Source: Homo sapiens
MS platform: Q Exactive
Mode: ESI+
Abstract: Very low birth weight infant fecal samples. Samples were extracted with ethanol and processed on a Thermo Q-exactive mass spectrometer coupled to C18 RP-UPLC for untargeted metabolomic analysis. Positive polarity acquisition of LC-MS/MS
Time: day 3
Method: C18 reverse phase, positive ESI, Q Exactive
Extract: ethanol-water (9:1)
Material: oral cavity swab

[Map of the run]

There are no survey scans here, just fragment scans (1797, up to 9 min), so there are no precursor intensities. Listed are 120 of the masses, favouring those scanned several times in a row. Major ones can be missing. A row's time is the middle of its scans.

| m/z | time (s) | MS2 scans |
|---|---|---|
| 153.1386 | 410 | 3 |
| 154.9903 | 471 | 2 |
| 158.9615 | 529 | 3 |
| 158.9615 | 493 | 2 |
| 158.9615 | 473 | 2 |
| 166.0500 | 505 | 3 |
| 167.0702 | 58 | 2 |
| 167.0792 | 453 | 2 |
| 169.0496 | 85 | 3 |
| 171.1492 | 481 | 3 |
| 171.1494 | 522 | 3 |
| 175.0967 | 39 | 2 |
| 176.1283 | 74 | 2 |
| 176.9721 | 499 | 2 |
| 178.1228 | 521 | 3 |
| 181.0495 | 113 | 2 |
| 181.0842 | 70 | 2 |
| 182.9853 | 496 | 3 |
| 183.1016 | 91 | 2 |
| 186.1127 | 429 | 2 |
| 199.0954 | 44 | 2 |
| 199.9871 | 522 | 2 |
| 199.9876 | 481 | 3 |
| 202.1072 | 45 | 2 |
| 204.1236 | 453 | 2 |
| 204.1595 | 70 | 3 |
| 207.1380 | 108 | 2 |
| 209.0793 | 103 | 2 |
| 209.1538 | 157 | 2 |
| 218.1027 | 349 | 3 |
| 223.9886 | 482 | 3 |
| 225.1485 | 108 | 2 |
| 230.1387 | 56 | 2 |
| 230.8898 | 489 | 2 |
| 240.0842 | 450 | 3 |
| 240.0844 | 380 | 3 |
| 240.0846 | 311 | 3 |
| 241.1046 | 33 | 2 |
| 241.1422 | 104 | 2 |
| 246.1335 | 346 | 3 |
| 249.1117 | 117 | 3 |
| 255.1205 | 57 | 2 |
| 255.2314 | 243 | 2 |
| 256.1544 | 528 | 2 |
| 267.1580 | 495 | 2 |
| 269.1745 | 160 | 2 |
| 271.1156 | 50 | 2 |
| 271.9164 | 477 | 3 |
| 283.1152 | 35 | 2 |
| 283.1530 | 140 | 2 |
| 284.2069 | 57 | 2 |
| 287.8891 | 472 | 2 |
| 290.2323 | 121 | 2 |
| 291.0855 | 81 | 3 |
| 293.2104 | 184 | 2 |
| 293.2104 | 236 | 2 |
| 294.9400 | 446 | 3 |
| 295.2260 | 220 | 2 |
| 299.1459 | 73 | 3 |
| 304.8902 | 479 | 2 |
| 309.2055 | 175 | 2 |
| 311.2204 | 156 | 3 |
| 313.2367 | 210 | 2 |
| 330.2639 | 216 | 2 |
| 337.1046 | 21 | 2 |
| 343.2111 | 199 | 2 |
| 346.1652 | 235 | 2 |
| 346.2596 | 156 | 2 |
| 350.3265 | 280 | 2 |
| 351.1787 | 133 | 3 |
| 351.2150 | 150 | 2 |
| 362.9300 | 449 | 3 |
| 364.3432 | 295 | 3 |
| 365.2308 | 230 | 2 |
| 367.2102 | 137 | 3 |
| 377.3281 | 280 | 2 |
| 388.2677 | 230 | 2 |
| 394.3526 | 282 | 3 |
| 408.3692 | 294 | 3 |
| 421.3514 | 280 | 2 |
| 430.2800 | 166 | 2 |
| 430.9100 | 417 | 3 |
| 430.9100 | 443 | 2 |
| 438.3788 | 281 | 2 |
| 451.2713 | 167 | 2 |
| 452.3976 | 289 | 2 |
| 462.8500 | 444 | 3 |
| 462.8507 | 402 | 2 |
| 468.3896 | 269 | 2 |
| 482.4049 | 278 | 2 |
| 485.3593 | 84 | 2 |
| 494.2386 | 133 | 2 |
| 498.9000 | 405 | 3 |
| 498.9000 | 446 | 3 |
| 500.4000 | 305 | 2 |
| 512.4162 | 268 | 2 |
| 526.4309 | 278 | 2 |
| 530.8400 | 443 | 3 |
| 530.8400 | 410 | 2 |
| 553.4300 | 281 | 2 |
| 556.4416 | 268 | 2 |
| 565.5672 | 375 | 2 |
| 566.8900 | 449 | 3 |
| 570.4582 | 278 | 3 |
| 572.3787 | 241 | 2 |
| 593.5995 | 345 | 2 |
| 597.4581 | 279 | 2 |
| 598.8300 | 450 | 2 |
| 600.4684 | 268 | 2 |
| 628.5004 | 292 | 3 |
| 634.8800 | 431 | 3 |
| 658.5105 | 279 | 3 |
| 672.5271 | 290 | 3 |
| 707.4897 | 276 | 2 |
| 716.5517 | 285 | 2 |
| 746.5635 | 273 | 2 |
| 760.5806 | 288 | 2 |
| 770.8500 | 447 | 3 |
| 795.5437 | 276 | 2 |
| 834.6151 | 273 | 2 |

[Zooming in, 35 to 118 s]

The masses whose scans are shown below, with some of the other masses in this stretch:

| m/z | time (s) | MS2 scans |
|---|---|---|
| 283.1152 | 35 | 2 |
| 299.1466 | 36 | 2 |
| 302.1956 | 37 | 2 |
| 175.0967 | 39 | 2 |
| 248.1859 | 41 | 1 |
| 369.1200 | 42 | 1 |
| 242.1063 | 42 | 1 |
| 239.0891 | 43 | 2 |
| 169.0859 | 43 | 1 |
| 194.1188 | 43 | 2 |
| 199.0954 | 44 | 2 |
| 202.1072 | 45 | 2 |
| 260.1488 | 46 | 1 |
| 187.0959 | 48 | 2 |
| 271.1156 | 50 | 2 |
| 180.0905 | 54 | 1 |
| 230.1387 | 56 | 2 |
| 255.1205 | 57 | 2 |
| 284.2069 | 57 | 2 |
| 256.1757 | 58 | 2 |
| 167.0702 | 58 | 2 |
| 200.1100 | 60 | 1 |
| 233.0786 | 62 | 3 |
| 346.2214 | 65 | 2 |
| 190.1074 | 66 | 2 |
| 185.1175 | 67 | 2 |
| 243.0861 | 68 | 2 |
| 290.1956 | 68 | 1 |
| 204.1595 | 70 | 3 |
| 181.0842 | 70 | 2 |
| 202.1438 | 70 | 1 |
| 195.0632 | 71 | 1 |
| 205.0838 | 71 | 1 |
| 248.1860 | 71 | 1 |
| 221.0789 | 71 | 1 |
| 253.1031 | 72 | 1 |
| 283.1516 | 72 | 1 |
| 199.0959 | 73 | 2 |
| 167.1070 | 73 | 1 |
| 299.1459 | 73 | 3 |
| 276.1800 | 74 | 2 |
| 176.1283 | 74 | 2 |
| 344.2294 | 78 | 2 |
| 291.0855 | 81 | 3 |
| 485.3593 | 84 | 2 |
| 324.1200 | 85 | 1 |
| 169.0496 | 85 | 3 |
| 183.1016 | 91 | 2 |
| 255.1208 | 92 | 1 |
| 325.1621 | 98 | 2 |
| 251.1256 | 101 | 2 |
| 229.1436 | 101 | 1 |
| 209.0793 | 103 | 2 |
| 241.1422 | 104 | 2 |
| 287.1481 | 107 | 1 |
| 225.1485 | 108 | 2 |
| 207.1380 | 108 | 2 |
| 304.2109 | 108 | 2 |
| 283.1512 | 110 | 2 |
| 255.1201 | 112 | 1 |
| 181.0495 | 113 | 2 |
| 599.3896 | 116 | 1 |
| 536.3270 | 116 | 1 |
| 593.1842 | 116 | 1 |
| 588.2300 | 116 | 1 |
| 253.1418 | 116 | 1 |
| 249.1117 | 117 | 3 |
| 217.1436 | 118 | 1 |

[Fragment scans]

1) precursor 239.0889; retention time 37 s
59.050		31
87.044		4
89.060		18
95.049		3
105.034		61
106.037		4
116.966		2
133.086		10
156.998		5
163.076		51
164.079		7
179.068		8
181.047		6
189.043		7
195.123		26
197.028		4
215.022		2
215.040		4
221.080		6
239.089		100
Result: Best ion formula, uncertain: C10H16NaO5+. This scan alone may not settle the call.
Assigned peaks:
59.050 C3H7O+ (loss of C7H9NaO4)
87.044 C4H7O2+ (loss of C6H9NaO3)
89.060 C4H9O2+ (loss of C6H7NaO3)
95.049 C6H7O+ (loss of C4H9NaO4)
105.034 C7H5O+
133.086 C6H13O3+ (loss of C4H3NaO2)
163.076 C10H11O2+
179.068 C8H12NaO3+ (loss of C2H4O2)
181.047 C7H10NaO4+ (loss of C3H6O)
239.089 precursor

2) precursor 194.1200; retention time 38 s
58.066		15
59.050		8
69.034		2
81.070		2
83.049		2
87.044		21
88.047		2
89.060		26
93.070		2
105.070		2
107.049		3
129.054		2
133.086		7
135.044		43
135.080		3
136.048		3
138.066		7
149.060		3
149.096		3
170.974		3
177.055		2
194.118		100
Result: Ion C11H16NO2+, likely [M+H]+ of C11H15NO2; structure open.
Assigned peaks:
58.066 C3H8N+ (loss of C8H8O2)
59.050 C3H7O+ (loss of C8H9NO)
69.034 C4H5O+ (loss of C7H11NO)
81.070 C6H9+ (loss of C5H7NO2)
83.049 C5H7O+ (loss of C6H9NO)
87.044 C4H7O2+ (loss of C7H9N)
93.070 C7H9+ (loss of C4H7NO2)
105.070 C8H9+ (loss of C3H7NO2)
107.049 C7H7O+ (loss of C4H9NO)
135.044 C8H7O2+ (loss of C3H9N)
135.080 C9H11O+ (loss of C2H5NO)
149.060 C9H9O2+ (loss of C2H7N)
149.096 C10H13O+ (loss of CH3NO)
194.118 precursor

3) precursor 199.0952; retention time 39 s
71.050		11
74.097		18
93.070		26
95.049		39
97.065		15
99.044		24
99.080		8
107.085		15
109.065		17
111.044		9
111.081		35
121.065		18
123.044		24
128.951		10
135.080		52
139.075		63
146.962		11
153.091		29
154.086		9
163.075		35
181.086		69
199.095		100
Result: Precursor loses H2O to 181.086, CH2O2 + H2O to 135.080. Small ions: 135.080 C9H11O+, 123.044 C7H7O2+, 121.065 C8H9O+, 111.081 C7H11O+, 111.044 C6H7O2+, 109.065 C7H9O+, 107.085 C8H11+, 99.044 C5H7O2+, 97.065 C6H9O+, 95.049 C6H7O+, 93.070 C7H9+, 71.050 C4H7O+.

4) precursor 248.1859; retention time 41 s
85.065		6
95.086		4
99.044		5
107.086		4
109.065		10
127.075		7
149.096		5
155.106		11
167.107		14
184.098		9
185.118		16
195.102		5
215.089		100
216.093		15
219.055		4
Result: Ion C12H26NO4+, likely [M+NH4]+ of C12H22O4; structure open. Some main peaks are unassigned, so the spectrum may be mixed.

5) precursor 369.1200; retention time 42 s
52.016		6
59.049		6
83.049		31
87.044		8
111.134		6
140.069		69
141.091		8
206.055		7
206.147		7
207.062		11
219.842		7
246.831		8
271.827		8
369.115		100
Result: Small ions: 87.044 C4H7O2+, 83.049 C5H7O+, 59.049 C3H7O+.

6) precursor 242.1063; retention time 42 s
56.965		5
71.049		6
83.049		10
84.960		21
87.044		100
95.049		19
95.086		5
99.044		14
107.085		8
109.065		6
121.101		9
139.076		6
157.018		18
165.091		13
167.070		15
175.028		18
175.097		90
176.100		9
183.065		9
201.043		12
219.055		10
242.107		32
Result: Small ions: 121.101 C9H13+, 109.065 C7H9O+, 107.085 C8H11+, 95.086 C7H11+, 95.049 C6H7O+, 83.049 C5H7O+, 71.049 C4H7O+.

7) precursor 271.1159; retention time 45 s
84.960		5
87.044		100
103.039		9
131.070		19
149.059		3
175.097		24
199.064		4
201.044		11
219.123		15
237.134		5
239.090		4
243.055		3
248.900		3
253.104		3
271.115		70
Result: Best ion formula, uncertain: C11H20NaO6+.
Assigned peaks:
87.044 C4H7O2+ (loss of C7H13NaO4)
103.039 C4H7O3+ (loss of C7H13NaO3)
131.070 C6H11O3+ (loss of C5H9NaO3)
175.097 C8H15O4+ (loss of C3H5NaO2)
219.123 C10H19O5+ (loss of CHNaO)
239.090 C10H16NaO5+ (loss of CH4O)
271.115 precursor

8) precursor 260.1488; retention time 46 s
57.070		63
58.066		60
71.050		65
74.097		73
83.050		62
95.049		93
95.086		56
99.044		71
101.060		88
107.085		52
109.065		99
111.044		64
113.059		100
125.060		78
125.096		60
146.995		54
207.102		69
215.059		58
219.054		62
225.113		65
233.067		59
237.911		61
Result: Best ion formula, uncertain: C12H22NO5+.
Chance of each structure:
COC(=O)CC1CCC2NCC(O)COCC2O1 as [M+H]+ 0.06
COC(=O)C=C(C)C=CC1OC(C)OCC1O as [M+NH4]+ 0.04
other 0.90
Assigned peaks:
57.070 C4H9+
58.066 C3H8N+
71.050 C4H7O+ (loss of C8H15NO4)
74.097 C4H12N+ (loss of C8H10O5)
83.050 C5H7O+ (loss of C7H15NO4)
95.049 C6H7O+ (loss of C6H15NO4)
95.086 C7H11+ (loss of C5H11NO5)
99.044 C5H7O2+ (loss of C7H15NO3)
101.060 C5H9O2+ (loss of C7H13NO3)
107.085 C8H11+ (loss of C4H11NO5)
109.065 C7H9O+ (loss of C5H13NO4)
111.044 C6H7O2+ (loss of C6H15NO3)
113.059 C6H9O2+ (loss of C6H13NO3)
125.060 C7H9O2+ (loss of C5H13NO3)
125.096 C8H13O+ (loss of C4H9NO4)
207.102 C12H15O3+ (loss of 2 H2O + NH3)
225.113 C12H17O4+ (loss of H2O + NH3)

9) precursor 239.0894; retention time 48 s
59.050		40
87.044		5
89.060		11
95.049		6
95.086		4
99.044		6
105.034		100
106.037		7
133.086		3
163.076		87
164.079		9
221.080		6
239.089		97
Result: Best ion formula, uncertain: C10H16NaO5+. This scan alone may not settle the call.
Assigned peaks:
59.050 C3H7O+ (loss of C7H9NaO4)
87.044 C4H7O2+ (loss of C6H9NaO3)
89.060 C4H9O2+ (loss of C6H7NaO3)
95.049 C6H7O+ (loss of C4H9NaO4)
99.044 C5H7O2+ (loss of C5H9NaO3)
105.034 C7H5O+
163.076 C10H11O2+
221.080 C10H14NaO4+ (loss of H2O)
239.089 precursor

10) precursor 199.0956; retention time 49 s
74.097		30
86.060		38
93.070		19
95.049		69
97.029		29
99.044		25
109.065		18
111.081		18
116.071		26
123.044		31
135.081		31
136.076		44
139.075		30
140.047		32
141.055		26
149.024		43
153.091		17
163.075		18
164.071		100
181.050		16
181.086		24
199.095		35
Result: Ion C10H15O4+, likely [M+H]+ of C10H14O4; structure open.
Assigned peaks:
93.070 C7H9+ (loss of C3H6O4)
95.049 C6H7O+ (loss of C4H8O3)
97.029 C5H5O2+ (loss of C5H10O2)
99.044 C5H7O2+ (loss of C5H8O2)
109.065 C7H9O+ (loss of C3H6O3)
111.081 C7H11O+ (loss of C3H4O3)
123.044 C7H7O2+ (loss of C3H8O2)
135.081 C9H11O+ (loss of CH2O2 + H2O)
139.075 C8H11O2+ (loss of C2H4O2)
140.047 C7H8O3+•
141.055 C7H9O3+ (loss of C3H6O)
153.091 C9H13O2+ (loss of CH2O2)
163.075 C10H11O2+ (loss of 2 H2O)
181.086 C10H13O3+ (loss of H2O)
199.095 precursor

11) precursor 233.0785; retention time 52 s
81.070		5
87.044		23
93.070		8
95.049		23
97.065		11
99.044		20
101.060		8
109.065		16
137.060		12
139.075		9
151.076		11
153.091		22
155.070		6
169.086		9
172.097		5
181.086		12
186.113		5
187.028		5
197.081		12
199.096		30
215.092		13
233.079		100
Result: Best ion formula, uncertain: C11H14NaO4+. This scan alone may not settle the call.
Assigned peaks:
81.070 C6H9+ (loss of C5H5NaO4)
87.044 C4H7O2+ (loss of C7H7NaO2)
93.070 C7H9+ (loss of C4H5NaO4)
95.049 C6H7O+ (loss of C5H7NaO3)
97.065 C6H9O+ (loss of C5H5NaO3)
99.044 C5H7O2+ (loss of C6H7NaO2)
101.060 C5H9O2+ (loss of C6H5NaO2)
109.065 C7H9O+ (loss of C4H5NaO3)
137.060 C8H9O2+ (loss of C3H5NaO2)
139.075 C8H11O2+ (loss of C3H3NaO2)
151.076 C9H11O2+ (loss of C2H3NaO2)
153.091 C9H13O2+ (loss of C2HNaO2)
155.070 C8H11O3+ (loss of C3H3NaO)
169.086 C9H13O3+ (loss of C2HNaO)
181.086 C10H13O3+ (loss of CHNaO)
197.081 C10H13O4+ (loss of CHNa)
233.079 precursor

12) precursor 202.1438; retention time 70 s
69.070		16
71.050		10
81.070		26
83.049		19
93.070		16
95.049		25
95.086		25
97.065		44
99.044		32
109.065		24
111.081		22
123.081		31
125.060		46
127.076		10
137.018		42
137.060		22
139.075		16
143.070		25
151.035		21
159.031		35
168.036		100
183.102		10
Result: Ion C10H20NO3+, likely [M+NH4]+ of C10H16O3; structure open.
Assigned peaks:
69.070 C5H9+ (loss of C5H11NO3)
71.050 C4H7O+ (loss of C6H13NO2)
81.070 C6H9+ (loss of C4H11NO3)
83.049 C5H7O+ (loss of C5H13NO2)
93.070 C7H9+
95.049 C6H7O+
95.086 C7H11+ (loss of C3H9NO3)
97.065 C6H9O+ (loss of C4H11NO2)
99.044 C5H7O2+ (loss of C5H13NO)
109.065 C7H9O+
111.081 C7H11O+ (loss of C3H9NO2)
123.081 C8H11O+
125.060 C7H9O2+
127.076 C7H11O2+ (loss of C3H9NO)
139.075 C8H11O2+
143.070 C7H11O3+ (loss of C3H9N)

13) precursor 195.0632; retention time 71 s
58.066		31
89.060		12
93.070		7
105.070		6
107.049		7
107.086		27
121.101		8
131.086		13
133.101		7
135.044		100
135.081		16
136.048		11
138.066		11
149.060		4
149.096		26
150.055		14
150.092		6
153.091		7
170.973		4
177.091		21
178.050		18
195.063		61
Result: Best ion formula, uncertain: C8H12NaO4+. This scan alone may not settle the call.

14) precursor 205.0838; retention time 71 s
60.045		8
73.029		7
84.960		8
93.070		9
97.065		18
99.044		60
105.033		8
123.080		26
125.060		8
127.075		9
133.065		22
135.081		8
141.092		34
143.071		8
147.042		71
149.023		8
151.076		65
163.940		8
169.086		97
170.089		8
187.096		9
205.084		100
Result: Best ion formula, uncertain: C10H14NaO3+. This scan alone may not settle the call.
Assigned peaks:
73.029 C3H5O2+ (loss of C7H9NaO)
93.070 C7H9+ (loss of C3H5NaO3)
97.065 C6H9O+ (loss of C4H5NaO2)
99.044 C5H7O2+ (loss of C5H7NaO)
105.033 C7H5O+
123.080 C8H11O+ (loss of C2H3NaO2)
125.060 C7H9O2+ (loss of C3H5NaO)
127.075 C7H11O2+ (loss of C3H3NaO)
133.065 C9H9O+
135.081 C9H11O+ (loss of CH3NaO2)
141.092 C8H13O2+ (loss of C2HNaO)
143.071 C7H11O3+ (loss of C3H3Na)
147.042 C7H8NaO2+ (loss of C3H6O)
151.076 C9H11O2+ (loss of CH3NaO)
169.086 C9H13O3+ (loss of CHNa)
205.084 precursor

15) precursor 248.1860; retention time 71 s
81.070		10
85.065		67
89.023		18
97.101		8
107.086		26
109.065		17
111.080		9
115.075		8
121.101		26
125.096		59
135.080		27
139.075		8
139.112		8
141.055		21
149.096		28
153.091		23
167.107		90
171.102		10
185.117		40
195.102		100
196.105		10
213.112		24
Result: Ion C12H26NO4+, likely [M+NH4]+ of C12H22O4; structure open.
Assigned peaks:
81.070 C6H9+
85.065 C5H9O+ (loss of C7H17NO3)
89.023 C3H5O3+ (loss of C9H21NO)
97.101 C7H13+ (loss of C5H13NO4)
107.086 C8H11+
109.065 C7H9O+
111.080 C7H11O+
115.075 C6H11O2+ (loss of C6H15NO2)
121.101 C9H13+
125.096 C8H13O+
135.080 C9H11O+
139.112 C9H15O+
149.096 C10H13O+
153.091 C9H13O2+
167.107 C10H15O2+
171.102 C9H15O3+
185.117 C10H17O3+

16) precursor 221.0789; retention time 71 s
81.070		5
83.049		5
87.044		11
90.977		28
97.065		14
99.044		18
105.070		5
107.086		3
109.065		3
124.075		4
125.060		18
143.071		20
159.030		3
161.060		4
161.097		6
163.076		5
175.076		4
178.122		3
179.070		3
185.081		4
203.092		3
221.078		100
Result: Best ion formula, uncertain: C10H14NaO4+. This scan alone may not settle the call.
Chance of each structure for C10H14O4 [M+Na]+:
Guaifenesin, COc1ccccc1OCC(O)CO 0.13
other 0.87
Assigned peaks:
81.070 C6H9+ (loss of C4H5NaO4)
83.049 C5H7O+ (loss of C5H7NaO3)
87.044 C4H7O2+ (loss of C6H7NaO2)
97.065 C6H9O+ (loss of C4H5NaO3)
99.044 C5H7O2+ (loss of C5H7NaO2)
105.070 C8H9+ (loss of C2H5NaO4)
107.086 C8H11+ (loss of C2H3NaO4)
109.065 C7H9O+ (loss of C3H5NaO3)
125.060 C7H9O2+ (loss of C3H5NaO2)
143.071 C7H11O3+ (loss of C3H3NaO)
161.060 C10H9O2+
163.076 C10H11O2+
179.070 C10H11O3+
185.081 C9H13O4+ (loss of CHNa)
221.078 precursor

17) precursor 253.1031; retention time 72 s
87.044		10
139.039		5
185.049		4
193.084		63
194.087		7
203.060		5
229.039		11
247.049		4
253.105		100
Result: Small ions: 87.044 C4H7O2+.

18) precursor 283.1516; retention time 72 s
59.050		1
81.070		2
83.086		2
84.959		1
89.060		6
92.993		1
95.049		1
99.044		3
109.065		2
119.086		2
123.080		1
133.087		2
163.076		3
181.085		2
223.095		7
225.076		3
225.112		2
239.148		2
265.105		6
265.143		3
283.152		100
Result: Ion C13H24NaO5+, likely [M+Na]+ of C13H24O5; structure open. This scan alone may not settle the call.
Assigned peaks:
59.050 C3H7O+
81.070 C6H9+
83.086 C6H11+
89.060 C4H9O2+ (loss of C9H15NaO3)
95.049 C6H7O+
99.044 C5H7O2+ (loss of C8H17NaO3)
109.065 C7H9O+
119.086 C9H11+
123.080 C8H11O+
133.087 C6H13O3+ (loss of C7H11NaO2)
163.076 C10H11O2+
181.085 C10H13O3+
223.095 C10H16NaO4+ (loss of C3H8O)
283.152 precursor

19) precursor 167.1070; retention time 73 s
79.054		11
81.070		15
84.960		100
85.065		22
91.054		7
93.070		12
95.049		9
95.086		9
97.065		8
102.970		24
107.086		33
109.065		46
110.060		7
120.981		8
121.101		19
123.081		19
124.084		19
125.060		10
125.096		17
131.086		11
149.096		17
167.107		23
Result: Ion C10H15O2+, likely [M+H]+ of C10H14O2; structure open.
Assigned peaks:
79.054 C6H7+ (loss of C4H8O2)
81.070 C6H9+ (loss of C4H6O2)
85.065 C5H9O+ (loss of C5H6O)
91.054 C7H7+ (loss of C3H8O2)
93.070 C7H9+ (loss of C3H6O2)
95.049 C6H7O+ (loss of C4H8O)
95.086 C7H11+ (loss of C3H4O2)
97.065 C6H9O+ (loss of C4H6O)
107.086 C8H11+ (loss of C2H4O2)
109.065 C7H9O+ (loss of C3H6O)
121.101 C9H13+ (loss of CH2O2)
123.081 C8H11O+ (loss of C2H4O)
125.060 C7H9O2+ (loss of C3H6)
125.096 C8H13O+ (loss of C2H2O)
131.086 C10H11+ (loss of 2 H2O)
149.096 C10H13O+ (loss of H2O)
167.107 precursor

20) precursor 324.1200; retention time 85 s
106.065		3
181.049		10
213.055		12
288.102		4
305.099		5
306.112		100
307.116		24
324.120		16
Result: Formula candidates: C12H23NO7P+ 0.20.

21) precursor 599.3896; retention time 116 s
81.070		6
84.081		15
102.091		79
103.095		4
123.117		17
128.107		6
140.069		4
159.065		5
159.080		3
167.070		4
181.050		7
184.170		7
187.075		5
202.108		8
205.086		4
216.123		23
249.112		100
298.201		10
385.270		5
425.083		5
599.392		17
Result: Formula candidates: C31H55N2O9+ 0.53. If C31H55N2O9+: assigned product ions: 385.270 C20H37N2O5+, 298.201 C16H28NO4+, 249.112 C14H17O4+, 216.123 C10H18NO4+, 202.108 C9H16NO4+, 187.075 C12H11O2+, 184.170 C11H22NO+, 181.050 C9H9O4+, 167.070 C9H11O3+, 159.065 C7H11O4+, 128.107 C7H14NO+, 123.117 C9H15+, 102.091 C5H12NO+, 84.081 C5H10N+, 81.070 C6H9+.

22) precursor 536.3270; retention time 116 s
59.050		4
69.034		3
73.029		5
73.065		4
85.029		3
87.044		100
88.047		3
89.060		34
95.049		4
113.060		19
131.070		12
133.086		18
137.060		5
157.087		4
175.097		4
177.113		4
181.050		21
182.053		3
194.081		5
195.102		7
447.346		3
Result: Ion C22H50NO13+, likely [M+NH4]+ of C22H46O13; structure open.
Assigned peaks:
73.029 C3H5O2+
87.044 C4H7O2+
89.060 C4H9O2+
95.049 C6H7O+
113.060 C6H9O2+
131.070 C6H11O3+
133.086 C6H13O3+
137.060 C8H9O2+
175.097 C8H15O4+
177.113 C8H17O4+
181.050 C9H9O4+
194.081 C10H12NO3+
195.102 C11H15O3+

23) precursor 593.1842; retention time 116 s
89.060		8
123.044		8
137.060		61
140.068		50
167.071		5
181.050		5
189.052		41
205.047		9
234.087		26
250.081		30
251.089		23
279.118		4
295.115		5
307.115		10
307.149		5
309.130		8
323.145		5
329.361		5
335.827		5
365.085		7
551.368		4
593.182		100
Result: Ion C26H34NaO14+, likely [M+Na]+ of C26H34O14; structure open. This scan alone may not settle the call.
Chance of each structure for C26H34O14 [M+Na]+:
COc1cc(C(=O)OCC2OC(Oc3c(OC)cc(CC(O)CO)cc3OC)C(O)C(O)C2O)cc(OC)c1O (in silico) 0.11
other 0.89
Assigned peaks:
89.060 C4H9O2+
123.044 C7H7O2+
137.060 C8H9O2+
167.071 C9H11O3+
181.050 C9H9O4+
189.052 C9H10NaO3+
205.047 C9H10NaO4+
234.087 C11H15NaO4+•
250.081 C11H15NaO5+•
251.089 C11H16NaO5+
279.118 C22H15+
295.115 C13H20NaO6+
307.115 C14H20NaO6+
307.149 C24H19+
365.085 C15H18NaO9+
593.182 precursor

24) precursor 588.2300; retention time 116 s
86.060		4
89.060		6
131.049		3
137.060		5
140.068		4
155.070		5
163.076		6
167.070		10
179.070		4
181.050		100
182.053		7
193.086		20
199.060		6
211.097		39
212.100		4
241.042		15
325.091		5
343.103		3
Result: Comes out with scan 23, and together they fit one molecule, C26H34O14, as [M+Na]+ there and [M+NH4]+ here. That would make the ion C26H38NO14+.
Assigned peaks:
89.060 C4H9O2+
137.060 C8H9O2+
155.070 C8H11O3+
163.076 C10H11O2+
167.070 C9H11O3+
179.070 C10H11O3+
181.050 C9H9O4+
193.086 C11H13O3+
199.060 C9H11O5+
211.097 C11H15O4+
325.091 C15H17O8+

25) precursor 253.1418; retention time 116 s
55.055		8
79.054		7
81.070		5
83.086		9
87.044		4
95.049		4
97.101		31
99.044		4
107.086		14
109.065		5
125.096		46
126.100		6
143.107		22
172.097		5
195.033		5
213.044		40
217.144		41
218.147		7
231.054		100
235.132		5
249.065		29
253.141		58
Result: Small ions: 143.107 C8H15O2+, 125.096 C8H13O+, 107.086 C8H11+, 97.101 C7H13+, 83.086 C6H11+, 79.054 C6H7+.

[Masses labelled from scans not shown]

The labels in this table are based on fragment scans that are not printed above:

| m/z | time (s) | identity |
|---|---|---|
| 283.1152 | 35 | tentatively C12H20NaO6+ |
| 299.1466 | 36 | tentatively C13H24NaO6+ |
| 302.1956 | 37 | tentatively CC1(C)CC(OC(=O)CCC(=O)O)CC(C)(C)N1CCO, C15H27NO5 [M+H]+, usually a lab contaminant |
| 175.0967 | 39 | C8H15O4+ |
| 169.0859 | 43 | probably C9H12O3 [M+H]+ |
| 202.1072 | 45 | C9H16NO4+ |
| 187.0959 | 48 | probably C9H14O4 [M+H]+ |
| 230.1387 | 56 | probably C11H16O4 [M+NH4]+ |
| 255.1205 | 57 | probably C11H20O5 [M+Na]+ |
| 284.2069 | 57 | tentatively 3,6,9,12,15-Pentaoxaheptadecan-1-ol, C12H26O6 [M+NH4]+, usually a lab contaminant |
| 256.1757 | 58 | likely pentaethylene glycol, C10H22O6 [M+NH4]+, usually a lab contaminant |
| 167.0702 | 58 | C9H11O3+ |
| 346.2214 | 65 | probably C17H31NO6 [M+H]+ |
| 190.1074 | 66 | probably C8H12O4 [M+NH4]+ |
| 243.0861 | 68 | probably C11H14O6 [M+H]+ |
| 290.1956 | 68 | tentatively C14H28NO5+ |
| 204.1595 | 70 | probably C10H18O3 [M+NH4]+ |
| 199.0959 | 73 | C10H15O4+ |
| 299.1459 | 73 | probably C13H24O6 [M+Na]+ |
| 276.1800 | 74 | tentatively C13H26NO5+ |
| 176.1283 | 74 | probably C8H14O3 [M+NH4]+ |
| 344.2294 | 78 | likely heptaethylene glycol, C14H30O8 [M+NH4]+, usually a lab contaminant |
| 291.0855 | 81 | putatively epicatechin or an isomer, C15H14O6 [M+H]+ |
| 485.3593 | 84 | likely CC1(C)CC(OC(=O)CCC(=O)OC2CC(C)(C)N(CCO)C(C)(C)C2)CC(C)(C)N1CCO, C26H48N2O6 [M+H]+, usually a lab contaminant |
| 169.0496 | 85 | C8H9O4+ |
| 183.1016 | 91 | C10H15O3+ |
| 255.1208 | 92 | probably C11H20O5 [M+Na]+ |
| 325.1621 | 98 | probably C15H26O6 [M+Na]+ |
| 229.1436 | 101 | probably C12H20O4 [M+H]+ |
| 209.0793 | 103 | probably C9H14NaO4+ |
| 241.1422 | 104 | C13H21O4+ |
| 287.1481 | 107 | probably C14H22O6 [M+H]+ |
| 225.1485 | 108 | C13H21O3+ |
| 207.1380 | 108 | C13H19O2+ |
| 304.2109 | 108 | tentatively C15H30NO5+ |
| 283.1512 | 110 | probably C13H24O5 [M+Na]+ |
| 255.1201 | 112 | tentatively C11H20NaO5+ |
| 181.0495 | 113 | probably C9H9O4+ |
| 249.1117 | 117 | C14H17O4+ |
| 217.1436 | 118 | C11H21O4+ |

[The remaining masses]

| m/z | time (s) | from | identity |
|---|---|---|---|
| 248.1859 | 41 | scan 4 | probably C12H22O4 [M+NH4]+ (the spectrum may be mixed) |
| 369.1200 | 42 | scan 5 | unknown |
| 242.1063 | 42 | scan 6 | unknown |
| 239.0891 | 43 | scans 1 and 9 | tentatively C10H16NaO5+ |
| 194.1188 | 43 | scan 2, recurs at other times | probably C11H15NO2 [M+H]+ (perhaps background, or a peak's tail) |
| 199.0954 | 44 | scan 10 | probably C10H14O4 [M+H]+ |
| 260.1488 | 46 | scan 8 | tentatively C12H22NO5+ |
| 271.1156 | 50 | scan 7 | tentatively C11H20NaO6+ |
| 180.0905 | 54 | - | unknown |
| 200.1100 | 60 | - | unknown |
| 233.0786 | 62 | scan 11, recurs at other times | tentatively C11H14NaO4+ (perhaps background, or a peak's tail) |
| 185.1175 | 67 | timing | probably [M+H]+ of the molecule that gives 202.1438 (C10H16O3) |
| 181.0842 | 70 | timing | probably [M+Na]+ of the molecule that gives 176.1283 (C8H14O3) |
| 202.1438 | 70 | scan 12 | probably C10H16O3 [M+NH4]+ |
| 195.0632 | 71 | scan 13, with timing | probably [M+Na]+ of the molecule that gives 190.1074 (C8H12O4) |
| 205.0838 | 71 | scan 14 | tentatively C10H14NaO3+ |
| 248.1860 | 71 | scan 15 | probably C12H22O4 [M+NH4]+ |
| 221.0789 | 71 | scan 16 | tentatively C10H14NaO4+ |
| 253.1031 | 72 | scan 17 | unknown |
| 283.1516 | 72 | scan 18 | probably C13H24O5 [M+Na]+ |
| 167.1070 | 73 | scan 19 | probably C10H14O2 [M+H]+ |
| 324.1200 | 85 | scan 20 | unknown |
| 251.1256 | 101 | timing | probably [M+Na]+ of the molecule that gives 229.1436 (C12H20O4) |
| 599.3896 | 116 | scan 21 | unknown |
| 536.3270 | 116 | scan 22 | probably C22H46O13 [M+NH4]+, in a PEG-type series, so probably a contaminant |
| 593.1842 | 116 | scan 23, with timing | probably [M+Na]+ of the molecule that gives 588.2300 (C26H34O14) |
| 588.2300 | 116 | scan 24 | probably C26H34O14 [M+NH4]+ |
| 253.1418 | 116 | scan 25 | unknown |

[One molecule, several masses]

- At 66 s, 2 masses probably come from one molecule, C8H12O4: 190.1074 [M+NH4]+ and 195.0632 [M+Na]+.
- At 70 s, 2 masses probably come from one molecule, C10H16O3: 202.1438 [M+NH4]+ and 185.1175 [M+H]+.
- At 74 s, 2 masses probably come from one molecule, C8H14O3: 176.1283 [M+NH4]+ and 181.0842 [M+Na]+.
- At 101 s, 2 masses probably come from one molecule, C12H20O4: 229.1436 [M+H]+ and 251.1256 [M+Na]+.
- At 116 s, 2 masses probably come from one molecule, C26H34O14: 588.2300 [M+NH4]+ and 593.1842 [M+Na]+.